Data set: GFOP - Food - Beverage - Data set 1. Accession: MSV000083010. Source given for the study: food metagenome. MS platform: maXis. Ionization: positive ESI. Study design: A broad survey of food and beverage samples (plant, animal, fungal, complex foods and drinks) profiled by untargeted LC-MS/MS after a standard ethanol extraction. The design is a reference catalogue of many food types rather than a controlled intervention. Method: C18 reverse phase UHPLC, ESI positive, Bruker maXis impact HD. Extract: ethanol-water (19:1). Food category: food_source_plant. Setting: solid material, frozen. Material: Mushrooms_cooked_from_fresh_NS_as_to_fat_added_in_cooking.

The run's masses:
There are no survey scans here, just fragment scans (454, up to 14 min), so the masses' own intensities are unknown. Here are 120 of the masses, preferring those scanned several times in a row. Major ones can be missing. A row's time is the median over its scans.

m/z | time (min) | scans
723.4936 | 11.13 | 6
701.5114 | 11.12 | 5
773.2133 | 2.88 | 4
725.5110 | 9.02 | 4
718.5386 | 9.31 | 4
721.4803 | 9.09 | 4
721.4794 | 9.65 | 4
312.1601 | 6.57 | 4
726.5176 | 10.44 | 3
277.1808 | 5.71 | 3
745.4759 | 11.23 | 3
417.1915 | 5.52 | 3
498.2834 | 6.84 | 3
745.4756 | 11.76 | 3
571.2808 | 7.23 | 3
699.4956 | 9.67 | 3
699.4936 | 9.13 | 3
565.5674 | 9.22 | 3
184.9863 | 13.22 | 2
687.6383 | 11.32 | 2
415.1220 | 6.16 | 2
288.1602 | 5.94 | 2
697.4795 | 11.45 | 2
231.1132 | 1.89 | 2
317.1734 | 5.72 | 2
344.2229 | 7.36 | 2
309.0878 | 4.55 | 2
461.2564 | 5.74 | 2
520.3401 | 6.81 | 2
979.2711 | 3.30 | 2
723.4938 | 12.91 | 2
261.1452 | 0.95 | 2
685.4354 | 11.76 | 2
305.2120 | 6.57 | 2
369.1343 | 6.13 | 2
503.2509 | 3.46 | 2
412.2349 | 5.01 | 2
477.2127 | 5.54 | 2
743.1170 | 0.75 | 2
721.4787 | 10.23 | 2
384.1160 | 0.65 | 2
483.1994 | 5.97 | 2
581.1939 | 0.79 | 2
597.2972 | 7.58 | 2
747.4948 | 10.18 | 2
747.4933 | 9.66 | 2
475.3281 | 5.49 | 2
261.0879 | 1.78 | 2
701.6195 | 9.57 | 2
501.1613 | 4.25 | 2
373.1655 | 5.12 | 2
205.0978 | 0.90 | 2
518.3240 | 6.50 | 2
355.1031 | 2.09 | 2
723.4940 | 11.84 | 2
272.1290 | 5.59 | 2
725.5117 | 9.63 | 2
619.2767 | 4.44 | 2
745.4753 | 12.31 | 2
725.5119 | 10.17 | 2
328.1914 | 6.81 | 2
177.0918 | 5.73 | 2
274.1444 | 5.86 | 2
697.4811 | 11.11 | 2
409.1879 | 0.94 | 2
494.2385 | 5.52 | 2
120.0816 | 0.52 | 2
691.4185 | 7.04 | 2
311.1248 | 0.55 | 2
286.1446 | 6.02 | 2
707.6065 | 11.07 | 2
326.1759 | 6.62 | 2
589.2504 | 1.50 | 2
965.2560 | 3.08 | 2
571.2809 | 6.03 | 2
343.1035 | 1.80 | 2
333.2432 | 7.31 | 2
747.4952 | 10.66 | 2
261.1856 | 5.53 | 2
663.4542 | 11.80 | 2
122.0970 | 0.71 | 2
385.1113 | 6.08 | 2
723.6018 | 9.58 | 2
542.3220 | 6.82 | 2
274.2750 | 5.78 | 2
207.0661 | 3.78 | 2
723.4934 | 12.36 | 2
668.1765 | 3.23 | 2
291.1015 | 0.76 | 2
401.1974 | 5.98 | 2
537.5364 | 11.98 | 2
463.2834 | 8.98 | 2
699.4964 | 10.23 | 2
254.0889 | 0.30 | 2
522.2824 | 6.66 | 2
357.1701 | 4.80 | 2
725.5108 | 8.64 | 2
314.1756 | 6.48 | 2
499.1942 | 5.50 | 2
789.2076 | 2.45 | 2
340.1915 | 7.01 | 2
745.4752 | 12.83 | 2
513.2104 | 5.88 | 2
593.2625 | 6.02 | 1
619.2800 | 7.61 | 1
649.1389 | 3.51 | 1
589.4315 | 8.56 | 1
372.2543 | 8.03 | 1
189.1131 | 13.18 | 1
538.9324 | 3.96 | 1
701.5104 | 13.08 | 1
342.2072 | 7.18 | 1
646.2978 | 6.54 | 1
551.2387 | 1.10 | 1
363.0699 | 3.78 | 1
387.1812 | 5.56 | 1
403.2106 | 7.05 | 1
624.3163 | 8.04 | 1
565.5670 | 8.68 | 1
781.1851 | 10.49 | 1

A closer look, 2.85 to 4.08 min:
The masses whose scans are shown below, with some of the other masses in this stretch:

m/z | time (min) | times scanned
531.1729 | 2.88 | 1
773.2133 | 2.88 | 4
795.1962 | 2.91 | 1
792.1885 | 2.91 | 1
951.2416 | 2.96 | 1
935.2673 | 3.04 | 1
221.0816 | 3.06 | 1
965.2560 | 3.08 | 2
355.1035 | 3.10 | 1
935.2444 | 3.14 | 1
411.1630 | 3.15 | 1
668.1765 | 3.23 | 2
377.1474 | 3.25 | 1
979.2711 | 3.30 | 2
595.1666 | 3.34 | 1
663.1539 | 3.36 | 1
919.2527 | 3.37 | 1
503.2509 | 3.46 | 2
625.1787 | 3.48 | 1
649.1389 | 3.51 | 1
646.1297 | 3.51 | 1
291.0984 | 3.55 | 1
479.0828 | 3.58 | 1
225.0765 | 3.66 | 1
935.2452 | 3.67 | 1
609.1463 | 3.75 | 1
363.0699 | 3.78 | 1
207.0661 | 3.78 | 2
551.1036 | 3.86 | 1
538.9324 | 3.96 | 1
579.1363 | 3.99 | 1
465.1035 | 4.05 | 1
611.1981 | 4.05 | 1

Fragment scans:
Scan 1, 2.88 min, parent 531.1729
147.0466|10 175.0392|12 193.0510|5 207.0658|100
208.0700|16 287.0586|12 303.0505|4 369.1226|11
Mass differences fit C12H20O10 to 207.0658. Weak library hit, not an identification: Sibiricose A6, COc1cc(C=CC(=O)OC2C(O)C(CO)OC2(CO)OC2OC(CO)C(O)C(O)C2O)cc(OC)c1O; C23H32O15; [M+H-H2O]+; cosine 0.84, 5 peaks.

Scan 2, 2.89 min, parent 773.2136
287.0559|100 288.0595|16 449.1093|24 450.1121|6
The ion is C33H41O21+. (p = 1.00). Likely class: Flavonoids.
Fragment ions: 449.1093 = C21H21O11+; 287.0559 = C15H11O6+

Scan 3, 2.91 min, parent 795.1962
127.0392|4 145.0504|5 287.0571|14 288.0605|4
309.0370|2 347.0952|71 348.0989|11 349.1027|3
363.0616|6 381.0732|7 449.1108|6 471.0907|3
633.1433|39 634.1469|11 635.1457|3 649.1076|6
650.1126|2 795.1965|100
Likely formula C33H40O21 ([M+Na]+, ion C33H40NaO21+). (p = 0.98). Likely class: Flavonoids.
Candidates for C33H40O21 [M+Na]+, with the chance of each: Kaempferol 3-sophoroside-7-glucoside, O=c1c(OC2OC(CO)C(O)C(O)C2OC2OC(CO)C(O)C(O)C2O)c(-c2ccc(O)cc2)oc2cc(OC3OC(CO)C(O)C(O)C3O)cc(O)c12, p=0.07; O=c1c(OC2OC(CO)C(O)C(O)C2O)c(-c2ccc(O)cc2)oc2cc(OC3OC(CO)C(O)C(O)C3OC3OC(CO)C(O)C(O)C3O)cc(O)c12, p=0.05; not listed, p=0.88
Fragment ions: 795.1965 = C33H40NaO21+ (precursor); 633.1433 = C27H30NaO16+ (C6H10O5 lost); 471.0907 = C21H20NaO11+; 449.1108 = C21H21O11+; 347.0952 = C12H20NaO10+; 287.0571 = C15H11O6+; 145.0504 = C6H9O4+; 127.0392 = C6H7O3+

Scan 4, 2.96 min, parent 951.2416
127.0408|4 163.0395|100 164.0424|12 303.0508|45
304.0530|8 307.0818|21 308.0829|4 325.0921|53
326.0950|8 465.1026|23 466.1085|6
[M+H]+ of C42H46O25; a weak lead is O=C(C=Cc1ccc(O)c(O)c1)OCC1OC(OC2C(Oc3c(-c4ccc(O)c(O)c4)oc4cc(OC5OC(CO)C(O)C(O)C5O)cc(O)c4c3=O)OC(CO)C(O)C2O)C(O)C(O)C1O or something close to it. (p = 0.53). Likely class: Flavonoids.
Candidates for C42H46O25 [M+H]+, with the chance of each: O=C(C=Cc1ccc(O)c(O)c1)OCC1OC(OC2C(Oc3c(-c4ccc(O)c(O)c4)oc4cc(OC5OC(CO)C(O)C(O)C5O)cc(O)c4c3=O)OC(CO)C(O)C2O)C(O)C(O)C1O, p=0.17; Quercetin 3-(2-caffeoylsophoroside) 7-glucoside, O=C(C=Cc1ccc(O)c(O)c1)OC1C(OC2C(Oc3c(-c4ccc(O)c(O)c4)oc4cc(OC5OC(CO)C(O)C(O)C5O)cc(O)c4c3=O)OC(CO)C(O)C2O)OC(CO)C(O)C1O, p=0.08; O=C(C=Cc1ccc(O)c(O)c1)OCC1OC(Oc2c(-c3ccc(O)c(O)c3)oc3cc(OC4OC(CO)C(O)C(O)C4O)cc(O)c3c2=O)C(OC2OC(CO)C(O)C(O)C2O)C(O)C1O (in silico), p=0.04; not listed, p=0.71
Fragment ions: 465.1026 = C21H21O12+; 325.0921 = C15H17O8+; 307.0818 = C15H15O7+; 303.0508 = C15H11O7+; 163.0395 = C9H7O3+

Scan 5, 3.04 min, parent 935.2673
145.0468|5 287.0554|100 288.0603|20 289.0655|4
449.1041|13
[M+H]+ of C39H50O26; a weak lead is O=c1c(OC2OC(CO)C(O)C(O)C2OC2OC(CO)C(O)C(O)C2OC2OC(CO)C(O)C(O)C2O)c(-c2ccc(O)cc2)oc2cc(OC3OC(CO)C(O)C(O)C3O)cc(O)c12 or something close to it. (p = 0.53). Likely class: Flavonoids.
Fragment ions: 449.1041 = C28H17O6+; 287.0554 = C15H11O6+

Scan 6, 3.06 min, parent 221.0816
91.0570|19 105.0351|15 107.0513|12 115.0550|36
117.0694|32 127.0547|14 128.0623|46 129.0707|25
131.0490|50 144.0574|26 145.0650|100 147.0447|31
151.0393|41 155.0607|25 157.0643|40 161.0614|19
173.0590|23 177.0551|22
The ion is C12H13O4+. (p = 1.00).
Fragment ions: 177.0551 = C10H9O3+ (C2H4O lost); 151.0393 = C8H7O3+ (C4H6O lost); 147.0447 = C9H7O2+ (C3H6O2 lost); 145.0650 = C10H9O+ (C2H4O3 lost); 144.0574 = C10H8O+•; 131.0490 = C9H7O+ (C3H6O3 lost); 129.0707 = C10H9+ (C2H4O4 lost); 128.0623 = C10H8+•; 127.0547 = C10H7+ (C2H6O4 lost); 117.0694 = C9H9+ (C3H4O4 lost); 115.0550 = C9H7+ (C3H6O4 lost)

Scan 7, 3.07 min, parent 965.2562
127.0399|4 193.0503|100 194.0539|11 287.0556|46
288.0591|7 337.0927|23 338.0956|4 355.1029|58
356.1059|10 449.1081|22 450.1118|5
[M+H]+ of C43H48O25; a weak lead is COc1cc(C=CC(=O)OC2C(OC3C(Oc4c(-c5ccc(O)cc5)oc5cc(OC6OC(CO)C(O)C(O)C6O)cc(O)c5c4=O)OC(CO)C(O)C3O)OC(CO)C(O)C2O)cc(O)c1O or something close to it. (p = 0.53). Likely class: Flavonoids.
Candidates for C43H48O25 [M+H]+, with the chance of each: COc1cc(C=CC(=O)OC2C(OC3C(Oc4c(-c5ccc(O)cc5)oc5cc(OC6OC(CO)C(O)C(O)C6O)cc(O)c5c4=O)OC(CO)C(O)C3O)OC(CO)C(O)C2O)cc(O)c1O, p=0.15; not listed, p=0.85
Fragment ions: 449.1081 = C21H21O11+; 355.1029 = C16H19O9+; 337.0927 = C16H17O8+; 287.0556 = C15H11O6+; 193.0503 = C10H9O4+; 127.0399 = C6H7O3+

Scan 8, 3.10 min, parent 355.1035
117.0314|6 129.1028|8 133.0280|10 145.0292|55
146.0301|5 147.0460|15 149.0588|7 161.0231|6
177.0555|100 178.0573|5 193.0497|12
[M+H]+ of C16H18O9; a weak lead is Scopolin, COc1cc2ccc(=O)oc2cc1OC1OC(CO)C(O)C(O)C1O or something close to it. (p = 0.52). Likely class: Coumarins and derivatives. A better scan would help confirm this.
Candidates for C16H18O9 [M+H]+, with the chance of each: Scopolin, COc1cc2ccc(=O)oc2cc1OC1OC(CO)C(O)C(O)C1O, p=0.08; Magnolioside, COc1cc2oc(=O)ccc2cc1OC1OC(CO)C(O)C(O)C1O, p=0.04; COc1cc2ccc(OC3OC(CO)C(O)C(O)C3O)cc2oc1=O, p=0.04; COc1c(OC2OC(CO)C(O)C(O)C2O)ccc2ccc(=O)oc12, p=0.03; not listed, p=0.81
Fragment ions: 193.0497 = C10H9O4+ (C6H10O5 lost); 177.0555 = C10H9O3+ (C6H10O6 lost); 161.0231 = C9H5O3+ (C7H14O6 lost); 145.0292 = C9H5O2+

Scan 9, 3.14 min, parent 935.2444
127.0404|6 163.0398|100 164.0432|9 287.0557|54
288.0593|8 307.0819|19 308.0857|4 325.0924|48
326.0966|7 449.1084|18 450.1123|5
[M+H]+ of C42H46O24; a weak lead is O=C(C=Cc1ccc(O)c(O)c1)OC1C(OC2C(Oc3c(-c4ccc(O)cc4)oc4cc(OC5OC(CO)C(O)C(O)C5O)cc(O)c4c3=O)OC(CO)C(O)C2O)OC(CO)C(O)C1O or something close to it. (p = 0.53). Likely class: Flavonoids.
Candidates for C42H46O24 [M+H]+, with the chance of each: O=C(C=Cc1ccc(O)c(O)c1)OC1C(OC2C(Oc3c(-c4ccc(O)cc4)oc4cc(OC5OC(CO)C(O)C(O)C5O)cc(O)c4c3=O)OC(CO)C(O)C2O)OC(CO)C(O)C1O, p=0.34; O=C(C=Cc1ccc(O)c(O)c1)OC1C(O)C(CO)OC(OC2C(Oc3c(-c4ccc(O)cc4)oc4cc(OC5OC(CO)C(O)C(O)C5O)cc(O)c4c3=O)OC(CO)C(O)C2O)C1O, p=0.06; O=C(C=Cc1ccc(O)c(O)c1)OCC1OC(OC2C(Oc3c(-c4ccc(O)cc4)oc4cc(OC5OC(CO)C(O)C(O)C5O)cc(O)c4c3=O)OC(CO)C(O)C2O)C(O)C(O)C1O, p=0.06; O=C(C=Cc1ccc(O)c(O)c1)OCC1OC(Oc2c(-c3ccc(O)cc3)oc3cc(OC4OC(CO)C(O)C(O)C4O)cc(O)c3c2=O)C(OC2OC(CO)C(O)C(O)C2O)C(O)C1O, p=0.06; not listed, p=0.48
Fragment ions: 449.1084 = C21H21O11+; 325.0924 = C15H17O8+; 307.0819 = C15H15O7+; 287.0557 = C15H11O6+; 163.0398 = C9H7O3+; 127.0404 = C6H7O3+

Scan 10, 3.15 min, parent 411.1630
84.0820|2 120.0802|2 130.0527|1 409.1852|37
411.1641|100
Tentative composition C18H28NaO9+. A better scan would help confirm this.

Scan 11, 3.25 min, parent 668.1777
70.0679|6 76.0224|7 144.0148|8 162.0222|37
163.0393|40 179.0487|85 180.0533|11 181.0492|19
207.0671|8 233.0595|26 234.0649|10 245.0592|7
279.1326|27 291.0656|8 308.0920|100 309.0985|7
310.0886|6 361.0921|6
Likely formula C28H33N3O14S ([M+H]+, ion C28H34N3O14S+). (p = 0.86). Likely class: Carboxylic acids and derivatives.
Candidates for C28H33N3O14S [M+H]+, with the chance of each: NC(CCC(=O)NC(CSC(CC(=O)OC(Cc1ccc(O)c(O)c1)C(=O)O)c1ccc(O)c(O)c1)C(=O)NCC(=O)O)C(=O)O (in silico), p=0.05; NC(CCC(=O)NC(CSC(CC(=O)OC(Cc1cccc(O)c1O)C(=O)O)c1ccc(O)c(O)c1)C(=O)NCC(=O)O)C(=O)O (in silico), p=0.05; not listed, p=0.90
Fragment ions: 309.0985 = C15H17O7+; 207.0671 = C11H11O4+; 181.0492 = C7H7N3O3+•; 179.0487 = C5H11N2O3S+; 163.0393 = C9H7O3+; 162.0222 = C5H8NO3S+; 76.0224 = C2H6NS+

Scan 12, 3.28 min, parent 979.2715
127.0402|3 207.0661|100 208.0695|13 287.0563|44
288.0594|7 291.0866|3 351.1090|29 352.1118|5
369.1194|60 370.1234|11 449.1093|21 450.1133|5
[M+H]+ of C44H50O25; a weak lead is COc1cc(C=CC(=O)OC2C(OC3C(Oc4c(-c5ccc(O)cc5)oc5cc(OC6OC(CO)C(O)C(O)C6O)cc(O)c5c4=O)OC(CO)C(O)C3O)OC(CO)C(O)C2O)cc(OC)c1O or something close to it. (p = 0.53). Likely class: Flavonoids.
Candidates for C44H50O25 [M+H]+, with the chance of each: COc1cc(C=CC(=O)OC2C(OC3C(Oc4c(-c5ccc(O)cc5)oc5cc(OC6OC(CO)C(O)C(O)C6O)cc(O)c5c4=O)OC(CO)C(O)C3O)OC(CO)C(O)C2O)cc(OC)c1O, p=0.11; COc1cc(C=CC(=O)OC2C(Oc3c(-c4ccc(O)cc4)oc4cc(OC5OC(CO)C(O)C(O)C5OC5OC(CO)C(O)C(O)C5O)cc(O)c4c3=O)OC(CO)C(O)C2O)cc(OC)c1O, p=0.10; COc1cc(C=CC(=O)OCC2OC(OC3C(Oc4c(-c5ccc(O)cc5)oc5cc(OC6OC(CO)C(O)C(O)C6O)cc(O)c5c4=O)OC(CO)C(O)C3O)C(O)C(O)C2O)cc(OC)c1O, p=0.04; not listed, p=0.75
Fragment ions: 449.1093 = C21H21O11+; 369.1194 = C17H21O9+; 351.1090 = C17H19O8+; 287.0563 = C15H11O6+; 207.0661 = C11H11O4+

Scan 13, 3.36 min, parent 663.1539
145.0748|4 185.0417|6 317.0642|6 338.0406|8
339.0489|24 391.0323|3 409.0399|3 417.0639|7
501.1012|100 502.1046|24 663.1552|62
Isorhamnetin-3,7-di-O-glucoside, COc1cc(-c2oc3cc(OC4OC(CO)C(O)C(O)C4O)cc(O)c3c(=O)c2OC2OC(CO)C(O)C(O)C2O)ccc1O or a close isomer (C28H32O17, [M+Na]+). (p = 0.94). Likely class: Flavonoids.
Candidates for C28H32O17 [M+Na]+, with the chance of each: Isorhamnetin-3,7-di-O-glucoside, COc1cc(-c2oc3cc(OC4OC(CO)C(O)C(O)C4O)cc(O)c3c(=O)c2OC2OC(CO)C(O)C(O)C2O)ccc1O, p=0.11; COc1ccc(-c2cc(=O)c3c(O)c(OC4OC(CO)C(O)C(O)C4O)c(O)c(OC4OC(CO)C(O)C(O)C4O)c3o2)cc1, p=0.05; COc1cc(-c2oc3cc(O)cc(O)c3c(=O)c2OC2OC(CO)C(O)C(O)C2O)ccc1OC1OC(CO)C(O)C(O)C1O, p=0.04; not listed, p=0.80
Fragment ions: 663.1552 = C28H32NaO17+ (precursor); 501.1012 = C22H22NaO12+ (C6H10O5 lost); 417.0639 = C14H18NaO13+; 339.0489 = C16H12NaO7+; 317.0642 = C14H14NaO7+

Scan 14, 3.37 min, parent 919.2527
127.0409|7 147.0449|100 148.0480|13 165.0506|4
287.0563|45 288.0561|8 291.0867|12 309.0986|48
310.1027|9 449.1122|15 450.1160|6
The ion is C42H47O23+. (p = 1.00). Likely class: Flavonoids.
Fragment ions: 449.1122 = C21H21O11+; 309.0986 = C15H17O7+; 291.0867 = C15H15O6+; 287.0563 = C15H11O6+; 147.0449 = C9H7O2+

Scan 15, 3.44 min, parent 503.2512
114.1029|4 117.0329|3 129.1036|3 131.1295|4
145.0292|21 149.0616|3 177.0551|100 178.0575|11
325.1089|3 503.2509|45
Likely formula C25H34N4O7 ([M+H]+, ion C25H35N4O7+). (p = 0.92).
Candidates for C25H34N4O7 [M+H]+, with the chance of each: COc1cc(C(O)C(CO)Oc2ccc(C=CC(=O)NCCCCNC(=N)N)cc2OC)ccc1O (in silico), p=0.20; not listed, p=0.80
Fragment ions: 503.2509 = C25H35N4O7+ (precursor); 177.0551 = C10H9O3+; 145.0292 = C9H5O2+; 114.1029 = C5H12N3+

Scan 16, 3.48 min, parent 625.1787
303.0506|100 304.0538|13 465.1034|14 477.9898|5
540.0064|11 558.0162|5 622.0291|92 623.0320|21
The ion is C28H33O16+.

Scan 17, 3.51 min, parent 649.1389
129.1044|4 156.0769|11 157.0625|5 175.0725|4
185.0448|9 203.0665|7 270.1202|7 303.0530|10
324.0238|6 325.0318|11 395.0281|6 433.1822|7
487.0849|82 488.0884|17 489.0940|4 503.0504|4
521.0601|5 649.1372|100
[M+Na]+ of C27H30O17; a weak lead is q-Gal-glu, O=c1c(OC2OC(CO)C(O)C(O)C2O)c(-c2ccc(O)c(O)c2)oc2cc(OC3OC(CO)C(O)C(O)C3O)cc(O)c12 or something close to it. (p = 0.52). Likely class: Flavonoids.
Fragment ions: 649.1372 = C27H30NaO17+ (precursor); 521.0601 = C22H17O15+; 487.0849 = C21H20NaO12+ (C6H10O5 lost); 325.0318 = C15H10NaO7+; 185.0448 = C8H9O5+; 157.0625 = C9H10NaO+

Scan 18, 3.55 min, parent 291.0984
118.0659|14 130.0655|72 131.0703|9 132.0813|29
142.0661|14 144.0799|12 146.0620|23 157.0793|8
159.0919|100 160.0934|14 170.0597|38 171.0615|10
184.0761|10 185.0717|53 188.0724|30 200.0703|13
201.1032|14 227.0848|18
Tentatively Malonyltryptophan, O=C(O)CC(=O)NC(Cc1c[nH]c2ccccc12)C(=O)O (C14H14N2O5, [M+H]+). (p = 0.66). Likely class: Carboxylic acids and derivatives.
Candidates for C14H14N2O5 [M+H]+, with the chance of each: Malonyltryptophan, O=C(O)CC(=O)NC(Cc1c[nH]c2ccccc12)C(=O)O, p=0.66; not listed, p=0.34
Fragment ions: 201.1032 = C12H13N2O+ (C2H2O4 lost); 188.0724 = C11H10NO2+ (C3H5NO3 lost); 185.0717 = C11H9N2O+ (C3H6O4 lost); 184.0761 = C12H10NO+ (C2H5NO4 lost); 159.0919 = C10H11N2+ (C4H4O5 lost); 142.0661 = C10H8N+ (C4H7NO5 lost); 132.0813 = C9H10N+ (C5H5NO5 lost); 130.0655 = C9H8N+ (C5H7NO5 lost); 118.0659 = C8H8N+ (C6H7NO5 lost)

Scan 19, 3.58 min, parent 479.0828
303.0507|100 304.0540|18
[M+H]+ of C21H18O13; a weak lead is Quercetin-3-O-glucuronide, O=C(O)C1OC(Oc2c(-c3ccc(O)c(O)c3)oc3cc(O)cc(O)c3c2=O)C(O)C(O)C1O or something close to it. (p = 0.57). Likely class: Flavonoids.
Candidates for C21H18O13 [M+H]+, with the chance of each: Quercetin-3-O-glucuronide, O=C(O)C1OC(Oc2c(-c3ccc(O)c(O)c3)oc3cc(O)cc(O)c3c2=O)C(O)C(O)C1O, p=0.10; Quercetin 7-glucuronide, O=C(O)C1OC(Oc2cc(O)c3c(=O)c(O)c(-c4ccc(O)c(O)c4)oc3c2)C(O)C(O)C1O, p=0.04; not listed, p=0.86
Fragment ions: 303.0507 = C15H11O7+ (C6H8O6 lost)

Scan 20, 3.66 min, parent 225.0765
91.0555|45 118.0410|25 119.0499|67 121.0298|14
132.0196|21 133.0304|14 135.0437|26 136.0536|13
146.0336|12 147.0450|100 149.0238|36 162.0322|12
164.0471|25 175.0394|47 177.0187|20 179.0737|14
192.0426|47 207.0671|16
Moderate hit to Sinapic acid, COc1cc(C=CC(=O)O)cc(OC)c1O; C11H12O5 as [M+H]+. The formula is firmer than the structure. Compound class: Cinnamic acids and derivatives.
Fragment ions: 207.0671 = C11H11O4+ (H2O lost); 192.0426 = C10H8O4+•; 177.0187 = C9H5O4+; 175.0394 = C10H7O3+; 164.0471 = C9H8O3+•; 162.0322 = C9H6O3+•; 149.0238 = C8H5O3+ (C3H8O2 lost); 147.0450 = C9H7O2+ (C2H6O3 lost); 135.0437 = C8H7O2+ (C3H6O3 lost); 121.0298 = C7H5O2+ (C4H8O3 lost); 119.0499 = C8H7O+ (C3H6O4 lost); 118.0410 = C8H6O+•; 91.0555 = C7H7+ (C4H6O5 lost)

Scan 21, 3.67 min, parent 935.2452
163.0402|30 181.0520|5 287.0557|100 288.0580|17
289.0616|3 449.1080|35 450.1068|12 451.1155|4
[M+H]+ of C42H46O24; a weak lead is O=C(C=Cc1ccc(O)c(O)c1)OC1C(OC2C(Oc3c(-c4ccc(O)cc4)oc4cc(OC5OC(CO)C(O)C(O)C5O)cc(O)c4c3=O)OC(CO)C(O)C2O)OC(CO)C(O)C1O or something close to it. (p = 0.52). Likely class: Flavonoids.
Candidates for C42H46O24 [M+H]+, with the chance of each: O=C(C=Cc1ccc(O)c(O)c1)OC1C(OC2C(Oc3c(-c4ccc(O)cc4)oc4cc(OC5OC(CO)C(O)C(O)C5O)cc(O)c4c3=O)OC(CO)C(O)C2O)OC(CO)C(O)C1O, p=0.19; O=C(C=Cc1ccc(O)c(O)c1)OC1C(O)C(CO)OC(OC2C(Oc3c(-c4ccc(O)cc4)oc4cc(OC5OC(CO)C(O)C(O)C5O)cc(O)c4c3=O)OC(CO)C(O)C2O)C1O, p=0.06; O=C(C=Cc1ccc(O)c(O)c1)OCC1OC(OC2C(Oc3c(-c4ccc(O)cc4)oc4cc(OC5OC(CO)C(O)C(O)C5O)cc(O)c4c3=O)OC(CO)C(O)C2O)C(O)C(O)C1O, p=0.06; O=C(C=Cc1ccc(O)c(O)c1)OCC1OC(Oc2c(-c3ccc(O)cc3)oc3cc(OC4OC(CO)C(O)C(O)C4O)cc(O)c3c2=O)C(OC2OC(CO)C(O)C(O)C2O)C(O)C1O, p=0.06; not listed, p=0.63
Fragment ions: 449.1080 = C21H21O11+; 287.0557 = C15H11O6+; 163.0402 = C9H7O3+

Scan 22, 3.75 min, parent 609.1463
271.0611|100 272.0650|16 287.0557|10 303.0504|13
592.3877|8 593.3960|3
Tentative composition C27H29O16+. A better scan would help confirm this. (p = 0.84).
Fragment ions: 303.0504 = C15H11O7+; 287.0557 = C15H11O6+; 271.0611 = C15H11O5+

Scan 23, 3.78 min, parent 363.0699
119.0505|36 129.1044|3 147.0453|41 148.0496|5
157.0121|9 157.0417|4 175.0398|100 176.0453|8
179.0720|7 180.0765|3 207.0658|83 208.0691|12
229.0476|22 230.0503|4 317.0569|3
[M+Na]+ of C15H16O9, probably Sinapoyl malate, COc1cc(C=CC(=O)OC(CC(=O)O)C(=O)O)cc(OC)c1O. (p = 0.73). Likely class: Cinnamic acids and derivatives.
Candidates for C15H16O9 [M+Na]+, with the chance of each: Sinapoyl malate, COc1cc(C=CC(=O)OC(CC(=O)O)C(=O)O)cc(OC)c1O, p=0.73; COc1cc(C=CC(=O)OC(=O)C(O)CC(=O)O)cc(OC)c1O, p=0.06; not listed, p=0.21
Fragment ions: 229.0476 = C11H10NaO4+ (C4H6O5 lost); 207.0658 = C11H11O4+ from *C(=O)C=Cc1cc(OC)c(O)c(OC)c1; 179.0720 = C10H11O3+ from *C=Cc1cc(OC)c(O)c(OC)c1; 175.0398 = C10H7O3+ (C5H9NaO6 lost); 157.0121 = C4H6NaO5+; 147.0453 = C9H7O2+ coumaroyl acylium; 119.0505 = C8H7O+

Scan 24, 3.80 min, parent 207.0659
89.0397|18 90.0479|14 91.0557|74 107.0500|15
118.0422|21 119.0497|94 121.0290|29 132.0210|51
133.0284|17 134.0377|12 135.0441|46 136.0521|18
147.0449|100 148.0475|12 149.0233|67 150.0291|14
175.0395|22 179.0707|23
The ion is C11H11O4+. (p = 1.00). Likely class: Cinnamic acids and derivatives.
Fragment ions: 179.0707 = C10H11O3+ (CO lost); 175.0395 = C10H7O3+ (CH4O lost); 149.0233 = C8H5O3+ (C3H6O lost); 147.0449 = C9H7O2+ (C2H4O2 lost); 136.0521 = C8H8O2+•; 135.0441 = C8H7O2+ (C3H4O2 lost); 134.0377 = C8H6O2+•; 133.0284 = C8H5O2+ (C3H6O2 lost); 121.0290 = C7H5O2+ (C4H6O2 lost); 119.0497 = C8H7O+ (C3H4O3 lost); 118.0422 = C8H6O+•; 107.0500 = C7H7O+ (C4H4O3 lost); 89.0397 = C7H5+ (C4H6O4 lost)

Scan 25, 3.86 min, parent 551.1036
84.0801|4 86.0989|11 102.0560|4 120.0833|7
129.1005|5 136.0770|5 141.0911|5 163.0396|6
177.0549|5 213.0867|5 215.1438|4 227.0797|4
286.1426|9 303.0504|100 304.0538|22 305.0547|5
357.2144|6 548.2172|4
Likely Quercetin 3-O-malonylglucoside, O=C(O)CC(=O)OCC1OC(Oc2c(-c3ccc(O)c(O)c3)oc3cc(O)cc(O)c3c2=O)C(O)C(O)C1O or a close isomer (C24H22O15, [M+H]+). (p = 0.84). Likely class: Flavonoids.
Fragment ions: 303.0504 = C15H11O7+; 177.0549 = C10H9O3+; 163.0396 = C9H7O3+; 141.0911 = C8H13O2+

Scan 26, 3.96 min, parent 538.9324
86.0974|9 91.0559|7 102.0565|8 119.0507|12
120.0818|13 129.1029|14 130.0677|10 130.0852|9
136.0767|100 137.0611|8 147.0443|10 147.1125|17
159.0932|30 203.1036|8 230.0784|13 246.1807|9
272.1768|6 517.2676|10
Low-mass fragments fit 137.0611 C8H9O2+, 136.0767 C8H10NO+, 129.1029 C6H13N2O+, 120.0818 C8H10N+, 86.0974 C5H12N+.

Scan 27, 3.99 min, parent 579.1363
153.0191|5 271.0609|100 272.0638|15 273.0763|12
Tentative composition C26H27O15+. (p = 0.71).
Fragment ions: 273.0763 = C15H13O5+; 271.0609 = C15H11O5+; 153.0191 = C7H5O4+

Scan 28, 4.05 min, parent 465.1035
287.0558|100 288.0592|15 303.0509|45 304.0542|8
The ion is C21H21O12+. (p = 1.00). Likely class: Flavonoids.
Fragment ions: 303.0509 = C15H11O7+ (C6H10O5 lost); 287.0558 = C15H11O6+ (C6H10O6 lost)

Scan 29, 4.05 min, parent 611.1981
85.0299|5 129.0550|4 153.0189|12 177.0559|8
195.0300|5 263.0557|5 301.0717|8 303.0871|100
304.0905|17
[M+H]+ of C28H34O15; a weak lead is Hesperidin, COc1ccc(C2CC(=O)c3c(O)cc(OC4OC(COC5OC(C)C(O)C(O)C5O)C(O)C(O)C4O)cc3O2)cc1O or something close to it. (p = 0.52). Likely class: Flavonoids.
Fragment ions: 303.0871 = C16H15O6+; 301.0717 = C16H13O6+; 263.0557 = C13H11O6+; 195.0300 = C9H7O5+; 177.0559 = C10H9O3+; 153.0189 = C7H5O4+

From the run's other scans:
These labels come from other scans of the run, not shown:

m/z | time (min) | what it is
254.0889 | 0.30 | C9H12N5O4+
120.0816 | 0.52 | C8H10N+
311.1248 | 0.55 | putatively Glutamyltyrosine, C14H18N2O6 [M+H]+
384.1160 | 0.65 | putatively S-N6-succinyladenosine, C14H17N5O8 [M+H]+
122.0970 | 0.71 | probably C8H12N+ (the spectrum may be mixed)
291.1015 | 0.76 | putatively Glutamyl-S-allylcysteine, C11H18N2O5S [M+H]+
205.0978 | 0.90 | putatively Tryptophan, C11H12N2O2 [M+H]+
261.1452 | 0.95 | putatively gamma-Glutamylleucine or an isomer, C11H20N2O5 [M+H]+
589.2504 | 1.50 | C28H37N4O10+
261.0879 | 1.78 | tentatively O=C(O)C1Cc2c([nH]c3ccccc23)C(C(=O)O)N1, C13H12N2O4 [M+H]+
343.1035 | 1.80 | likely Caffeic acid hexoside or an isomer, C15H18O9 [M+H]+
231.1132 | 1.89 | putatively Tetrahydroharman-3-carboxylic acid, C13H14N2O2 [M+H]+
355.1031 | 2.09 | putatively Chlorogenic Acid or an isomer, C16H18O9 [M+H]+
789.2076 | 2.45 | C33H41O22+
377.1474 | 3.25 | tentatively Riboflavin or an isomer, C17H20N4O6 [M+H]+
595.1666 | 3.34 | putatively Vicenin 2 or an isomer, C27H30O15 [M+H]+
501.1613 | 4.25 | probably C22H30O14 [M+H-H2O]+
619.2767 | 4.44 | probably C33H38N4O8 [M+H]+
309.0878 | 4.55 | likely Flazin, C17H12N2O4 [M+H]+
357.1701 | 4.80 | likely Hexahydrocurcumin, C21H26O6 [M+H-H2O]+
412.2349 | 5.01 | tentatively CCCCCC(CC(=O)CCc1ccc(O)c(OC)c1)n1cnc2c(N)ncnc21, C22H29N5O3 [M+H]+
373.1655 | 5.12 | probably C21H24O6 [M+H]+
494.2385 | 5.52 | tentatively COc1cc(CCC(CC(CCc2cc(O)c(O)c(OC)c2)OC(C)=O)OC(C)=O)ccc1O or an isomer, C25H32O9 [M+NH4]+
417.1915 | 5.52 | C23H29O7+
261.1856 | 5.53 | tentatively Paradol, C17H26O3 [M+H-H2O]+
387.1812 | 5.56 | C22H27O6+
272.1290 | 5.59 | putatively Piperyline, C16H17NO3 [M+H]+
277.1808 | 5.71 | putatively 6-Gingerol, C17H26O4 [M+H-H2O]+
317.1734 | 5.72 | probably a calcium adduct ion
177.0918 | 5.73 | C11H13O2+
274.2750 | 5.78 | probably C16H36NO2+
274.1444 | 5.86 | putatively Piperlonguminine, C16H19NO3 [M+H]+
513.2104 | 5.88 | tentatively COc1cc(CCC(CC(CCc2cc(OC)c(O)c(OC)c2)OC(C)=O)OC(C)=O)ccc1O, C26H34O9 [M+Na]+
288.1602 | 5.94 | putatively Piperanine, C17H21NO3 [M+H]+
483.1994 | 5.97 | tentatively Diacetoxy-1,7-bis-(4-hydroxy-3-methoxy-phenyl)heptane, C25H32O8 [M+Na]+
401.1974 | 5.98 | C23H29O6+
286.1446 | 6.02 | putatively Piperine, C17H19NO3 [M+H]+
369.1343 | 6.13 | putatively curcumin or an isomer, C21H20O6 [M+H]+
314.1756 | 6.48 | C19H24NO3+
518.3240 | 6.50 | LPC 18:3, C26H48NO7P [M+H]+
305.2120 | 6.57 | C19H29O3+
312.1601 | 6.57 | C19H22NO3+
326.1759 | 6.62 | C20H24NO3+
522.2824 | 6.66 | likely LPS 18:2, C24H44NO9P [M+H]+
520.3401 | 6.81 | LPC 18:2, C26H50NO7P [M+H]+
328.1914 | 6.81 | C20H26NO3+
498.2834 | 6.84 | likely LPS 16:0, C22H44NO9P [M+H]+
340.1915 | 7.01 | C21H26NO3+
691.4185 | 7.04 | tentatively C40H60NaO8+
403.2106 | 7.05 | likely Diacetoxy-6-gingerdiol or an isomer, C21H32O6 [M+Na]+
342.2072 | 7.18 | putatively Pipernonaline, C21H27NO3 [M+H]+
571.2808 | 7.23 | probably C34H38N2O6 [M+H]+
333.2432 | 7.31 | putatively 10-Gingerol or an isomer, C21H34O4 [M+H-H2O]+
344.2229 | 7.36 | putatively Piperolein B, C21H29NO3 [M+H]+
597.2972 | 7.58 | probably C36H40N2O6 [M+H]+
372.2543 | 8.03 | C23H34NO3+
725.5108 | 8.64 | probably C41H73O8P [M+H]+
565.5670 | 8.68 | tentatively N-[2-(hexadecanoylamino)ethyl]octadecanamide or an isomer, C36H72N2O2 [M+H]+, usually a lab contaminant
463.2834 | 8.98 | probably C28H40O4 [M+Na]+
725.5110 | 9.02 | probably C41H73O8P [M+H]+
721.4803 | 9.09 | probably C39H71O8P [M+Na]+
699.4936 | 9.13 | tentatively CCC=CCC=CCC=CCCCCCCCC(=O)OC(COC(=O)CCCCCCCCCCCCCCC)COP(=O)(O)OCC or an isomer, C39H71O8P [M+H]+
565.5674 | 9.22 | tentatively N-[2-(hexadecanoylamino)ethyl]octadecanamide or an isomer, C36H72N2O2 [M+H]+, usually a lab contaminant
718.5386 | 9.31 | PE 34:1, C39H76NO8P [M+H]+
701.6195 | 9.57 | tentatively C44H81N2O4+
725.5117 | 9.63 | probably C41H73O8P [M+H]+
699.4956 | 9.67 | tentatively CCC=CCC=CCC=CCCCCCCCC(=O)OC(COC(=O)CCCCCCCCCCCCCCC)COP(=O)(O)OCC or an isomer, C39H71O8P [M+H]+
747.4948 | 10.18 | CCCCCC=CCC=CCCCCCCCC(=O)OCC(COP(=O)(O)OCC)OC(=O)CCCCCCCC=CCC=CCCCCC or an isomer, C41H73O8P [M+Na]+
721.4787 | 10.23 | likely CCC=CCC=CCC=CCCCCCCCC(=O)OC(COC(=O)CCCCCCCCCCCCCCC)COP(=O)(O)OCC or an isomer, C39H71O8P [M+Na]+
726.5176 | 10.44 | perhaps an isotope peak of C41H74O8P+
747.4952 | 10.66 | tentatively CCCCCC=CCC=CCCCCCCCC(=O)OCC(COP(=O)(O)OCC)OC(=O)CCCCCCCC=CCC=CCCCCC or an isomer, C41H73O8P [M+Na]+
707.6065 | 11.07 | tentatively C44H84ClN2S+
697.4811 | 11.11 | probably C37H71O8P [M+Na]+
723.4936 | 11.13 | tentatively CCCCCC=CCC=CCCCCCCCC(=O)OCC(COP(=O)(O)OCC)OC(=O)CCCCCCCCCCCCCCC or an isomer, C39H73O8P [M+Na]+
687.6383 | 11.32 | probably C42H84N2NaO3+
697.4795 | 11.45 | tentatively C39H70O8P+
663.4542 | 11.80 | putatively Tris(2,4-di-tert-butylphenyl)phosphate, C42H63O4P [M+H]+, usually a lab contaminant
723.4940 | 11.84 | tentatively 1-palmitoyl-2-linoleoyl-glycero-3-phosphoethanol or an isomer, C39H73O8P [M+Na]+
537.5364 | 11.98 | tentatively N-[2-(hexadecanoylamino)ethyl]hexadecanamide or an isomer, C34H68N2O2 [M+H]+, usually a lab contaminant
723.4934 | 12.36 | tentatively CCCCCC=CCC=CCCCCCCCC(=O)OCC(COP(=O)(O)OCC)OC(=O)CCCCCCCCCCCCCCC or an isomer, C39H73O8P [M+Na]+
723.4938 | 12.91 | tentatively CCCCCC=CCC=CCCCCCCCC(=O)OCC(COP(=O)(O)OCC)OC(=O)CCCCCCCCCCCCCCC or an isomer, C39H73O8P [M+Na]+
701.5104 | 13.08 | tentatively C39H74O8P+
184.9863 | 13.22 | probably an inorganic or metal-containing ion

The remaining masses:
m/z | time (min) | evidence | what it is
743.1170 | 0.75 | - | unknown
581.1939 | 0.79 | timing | probably [2M+H]+ of the molecule that gives 291.1015 (putatively Glutamyl-S-allylcysteine)
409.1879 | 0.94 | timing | probably [2M+H]+ of the molecule that gives 205.0978 (putatively Tryptophan)
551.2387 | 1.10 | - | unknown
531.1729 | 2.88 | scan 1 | unknown
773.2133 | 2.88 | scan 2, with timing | probably [M+H]+ of the molecule that gives 795.1962 (C33H40O21)
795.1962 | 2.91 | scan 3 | probably C33H40O21 [M+Na]+
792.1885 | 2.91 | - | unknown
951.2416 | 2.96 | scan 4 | tentatively O=C(C=Cc1ccc(O)c(O)c1)OCC1OC(OC2C(Oc3c(-c4ccc(O)c(O)c4)oc4cc(OC5OC(CO)C(O)C(O)C5O)cc(O)c4c3=O)OC(CO)C(O)C2O)C(O)C(O)C1O or an isomer, C42H46O25 [M+H]+
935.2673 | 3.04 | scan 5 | tentatively O=c1c(OC2OC(CO)C(O)C(O)C2OC2OC(CO)C(O)C(O)C2OC2OC(CO)C(O)C(O)C2O)c(-c2ccc(O)cc2)oc2cc(OC3OC(CO)C(O)C(O)C3O)cc(O)c12 or an isomer, C39H50O26 [M+H]+
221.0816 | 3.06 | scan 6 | C12H13O4+
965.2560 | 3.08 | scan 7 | tentatively COc1cc(C=CC(=O)OC2C(OC3C(Oc4c(-c5ccc(O)cc5)oc5cc(OC6OC(CO)C(O)C(O)C6O)cc(O)c5c4=O)OC(CO)C(O)C3O)OC(CO)C(O)C2O)cc(O)c1O or an isomer, C43H48O25 [M+H]+
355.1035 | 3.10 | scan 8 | tentatively Scopolin or an isomer, C16H18O9 [M+H]+
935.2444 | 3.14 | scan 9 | tentatively O=C(C=Cc1ccc(O)c(O)c1)OC1C(OC2C(Oc3c(-c4ccc(O)cc4)oc4cc(OC5OC(CO)C(O)C(O)C5O)cc(O)c4c3=O)OC(CO)C(O)C2O)OC(CO)C(O)C1O or an isomer, C42H46O24 [M+H]+
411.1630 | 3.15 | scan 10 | tentatively C18H28NaO9+
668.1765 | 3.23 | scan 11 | probably C28H33N3O14S [M+H]+
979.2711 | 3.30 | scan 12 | tentatively COc1cc(C=CC(=O)OC2C(OC3C(Oc4c(-c5ccc(O)cc5)oc5cc(OC6OC(CO)C(O)C(O)C6O)cc(O)c5c4=O)OC(CO)C(O)C3O)OC(CO)C(O)C2O)cc(OC)c1O or an isomer, C44H50O25 [M+H]+
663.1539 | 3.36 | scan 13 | Isorhamnetin-3,7-di-O-glucoside or an isomer, C28H32O17 [M+Na]+
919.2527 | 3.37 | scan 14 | C42H47O23+
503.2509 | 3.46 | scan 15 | probably C25H34N4O7 [M+H]+
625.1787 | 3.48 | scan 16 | probably C28H33O16+
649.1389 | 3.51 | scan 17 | tentatively q-Gal-glu or an isomer, C27H30O17 [M+Na]+
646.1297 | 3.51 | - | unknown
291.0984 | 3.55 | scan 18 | tentatively Malonyltryptophan, C14H14N2O5 [M+H]+
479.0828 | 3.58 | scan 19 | tentatively Quercetin-3-O-glucuronide or an isomer, C21H18O13 [M+H]+
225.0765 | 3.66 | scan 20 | tentatively Sinapic acid or an isomer, C11H12O5 [M+H]+
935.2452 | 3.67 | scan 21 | tentatively O=C(C=Cc1ccc(O)c(O)c1)OC1C(OC2C(Oc3c(-c4ccc(O)cc4)oc4cc(OC5OC(CO)C(O)C(O)C5O)cc(O)c4c3=O)OC(CO)C(O)C2O)OC(CO)C(O)C1O or an isomer, C42H46O24 [M+H]+
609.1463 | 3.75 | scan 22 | tentatively C27H29O16+
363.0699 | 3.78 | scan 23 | likely Sinapoyl malate, C15H16O9 [M+Na]+
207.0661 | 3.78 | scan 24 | C11H11O4+
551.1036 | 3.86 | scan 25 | likely Quercetin 3-O-malonylglucoside or an isomer, C24H22O15 [M+H]+
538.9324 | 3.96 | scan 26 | unknown
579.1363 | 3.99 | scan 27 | tentatively C26H27O15+
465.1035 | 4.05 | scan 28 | C21H21O12+
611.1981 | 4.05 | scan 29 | tentatively Hesperidin or an isomer, C28H34O15 [M+H]+
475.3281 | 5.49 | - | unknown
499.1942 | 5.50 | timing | probably [M+Na]+ of the molecule that gives 494.2385 (C25H32O9)
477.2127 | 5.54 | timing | probably [M+H]+ of the molecule that gives 494.2385 (C25H32O9)
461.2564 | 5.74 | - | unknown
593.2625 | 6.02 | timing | probably [2M+Na]+ of the molecule that gives 286.1446 (putatively Piperine)
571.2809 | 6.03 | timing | probably [2M+H]+ of the molecule that gives 286.1446 (putatively Piperine)
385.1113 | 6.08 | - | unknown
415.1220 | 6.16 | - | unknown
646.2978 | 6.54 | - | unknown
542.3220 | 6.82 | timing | probably [M+Na]+ of the molecule that gives 520.3401 (LPC 18:2)
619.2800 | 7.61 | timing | probably [M+Na]+ of the molecule that gives 597.2972 (C36H40N2O6)
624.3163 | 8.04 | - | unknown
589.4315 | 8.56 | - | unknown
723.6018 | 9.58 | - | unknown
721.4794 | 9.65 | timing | probably [M+Na]+ of the molecule that gives 699.4956 (C39H71O8P)
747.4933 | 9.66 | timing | probably [M+Na]+ of the molecule that gives 725.5117 (C41H73O8P)
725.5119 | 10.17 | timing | probably [M+H]+ of the molecule that gives 747.4948 (C41H73O8P)
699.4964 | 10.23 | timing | probably [M+H]+ of the molecule that gives 721.4787 (C39H71O8P)
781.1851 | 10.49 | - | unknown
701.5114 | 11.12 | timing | probably [M+H]+ of the molecule that gives 723.4936 (C39H73O8P)
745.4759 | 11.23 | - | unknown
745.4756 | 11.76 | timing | probably [M+2Na-H]+ of the molecule that gives 723.4940 (C39H73O8P)
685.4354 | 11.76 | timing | probably [M+Na]+ of the molecule that gives 663.4542 (putatively Tris(2,4-di-tert-butylphenyl)phosphate), usually a lab contaminant
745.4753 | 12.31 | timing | probably [M+2Na-H]+ of the molecule that gives 723.4934 (C39H73O8P)
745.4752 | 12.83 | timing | probably [M+2Na-H]+ of the molecule that gives 723.4938 (C39H73O8P)
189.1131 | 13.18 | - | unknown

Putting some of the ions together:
- At 0.76 min, 2 masses probably come from one molecule, putatively Glutamyl-S-allylcysteine (C11H18N2O5S): 291.1015 [M+H]+ and 581.1939 [2M+H]+.
- At 0.90 min, 2 masses probably come from one molecule, putatively Tryptophan (C11H12N2O2): 205.0978 [M+H]+ and 409.1879 [2M+H]+.
- At 2.91 min, 2 masses probably come from one molecule, C33H40O21: 795.1962 [M+Na]+ and 773.2133 [M+H]+.
- At 5.52 min, 3 masses probably come from one molecule, tentatively COc1cc(CCC(CC(CCc2cc(O)c(O)c(OC)c2)OC(C)=O)OC(C)=O)ccc1O or an isomer (C25H32O9): 494.2385 [M+NH4]+, 477.2127 [M+H]+ and 499.1942 [M+Na]+.
- At 6.02 min, 3 masses probably come from one molecule, putatively Piperine (C17H19NO3): 286.1446 [M+H]+, 571.2809 [2M+H]+ and 593.2625 [2M+Na]+.
- At 6.81 min, 2 masses probably come from one molecule, LPC 18:2 (C26H50NO7P): 520.3401 [M+H]+ and 542.3220 [M+Na]+.
- At 7.58 min, 2 masses probably come from one molecule, C36H40N2O6: 597.2972 [M+H]+ and 619.2800 [M+Na]+.
- At 9.63 min, 2 masses probably come from one molecule, C41H73O8P: 725.5117 [M+H]+ and 747.4933 [M+Na]+.
- At 9.67 min, 2 masses probably come from one molecule, tentatively CCC=CCC=CCC=CCCCCCCCC(=O)OC(COC(=O)CCCCCCCCCCCCCCC)COP(=O)(O)OCC or an isomer (C39H71O8P): 699.4956 [M+H]+ and 721.4794 [M+Na]+.
- At 10.18 min, 2 masses probably come from one molecule, CCCCCC=CCC=CCCCCCCCC(=O)OCC(COP(=O)(O)OCC)OC(=O)CCCCCCCC=CCC=CCCCCC or an isomer (C41H73O8P): 747.4948 [M+Na]+ and 725.5119 [M+H]+.
- At 10.23 min, 2 masses probably come from one molecule, likely CCC=CCC=CCC=CCCCCCCCC(=O)OC(COC(=O)CCCCCCCCCCCCCCC)COP(=O)(O)OCC or an isomer (C39H71O8P): 721.4787 [M+Na]+ and 699.4964 [M+H]+.
- At 11.13 min, 2 masses probably come from one molecule, tentatively CCCCCC=CCC=CCCCCCCCC(=O)OCC(COP(=O)(O)OCC)OC(=O)CCCCCCCCCCCCCCC or an isomer (C39H73O8P): 723.4936 [M+Na]+ and 701.5114 [M+H]+.
- At 11.80 min, 2 masses probably come from one molecule, putatively Tris(2,4-di-tert-butylphenyl)phosphate (C42H63O4P), usually a lab contaminant: 663.4542 [M+H]+ and 685.4354 [M+Na]+.
- At 11.84 min, 2 masses probably come from one molecule, tentatively 1-palmitoyl-2-linoleoyl-glycero-3-phosphoethanol or an isomer (C39H73O8P): 723.4940 [M+Na]+ and 745.4756 [M+2Na-H]+.
- At 12.36 min, 2 masses probably come from one molecule, tentatively CCCCCC=CCC=CCCCCCCCC(=O)OCC(COP(=O)(O)OCC)OC(=O)CCCCCCCCCCCCCCC or an isomer (C39H73O8P): 723.4934 [M+Na]+ and 745.4753 [M+2Na-H]+.
- At 12.91 min, 2 masses probably come from one molecule, tentatively CCCCCC=CCC=CCCCCCCCC(=O)OCC(COP(=O)(O)OCC)OC(=O)CCCCCCCCCCCCCCC or an isomer (C39H73O8P): 723.4938 [M+Na]+ and 745.4752 [M+2Na-H]+.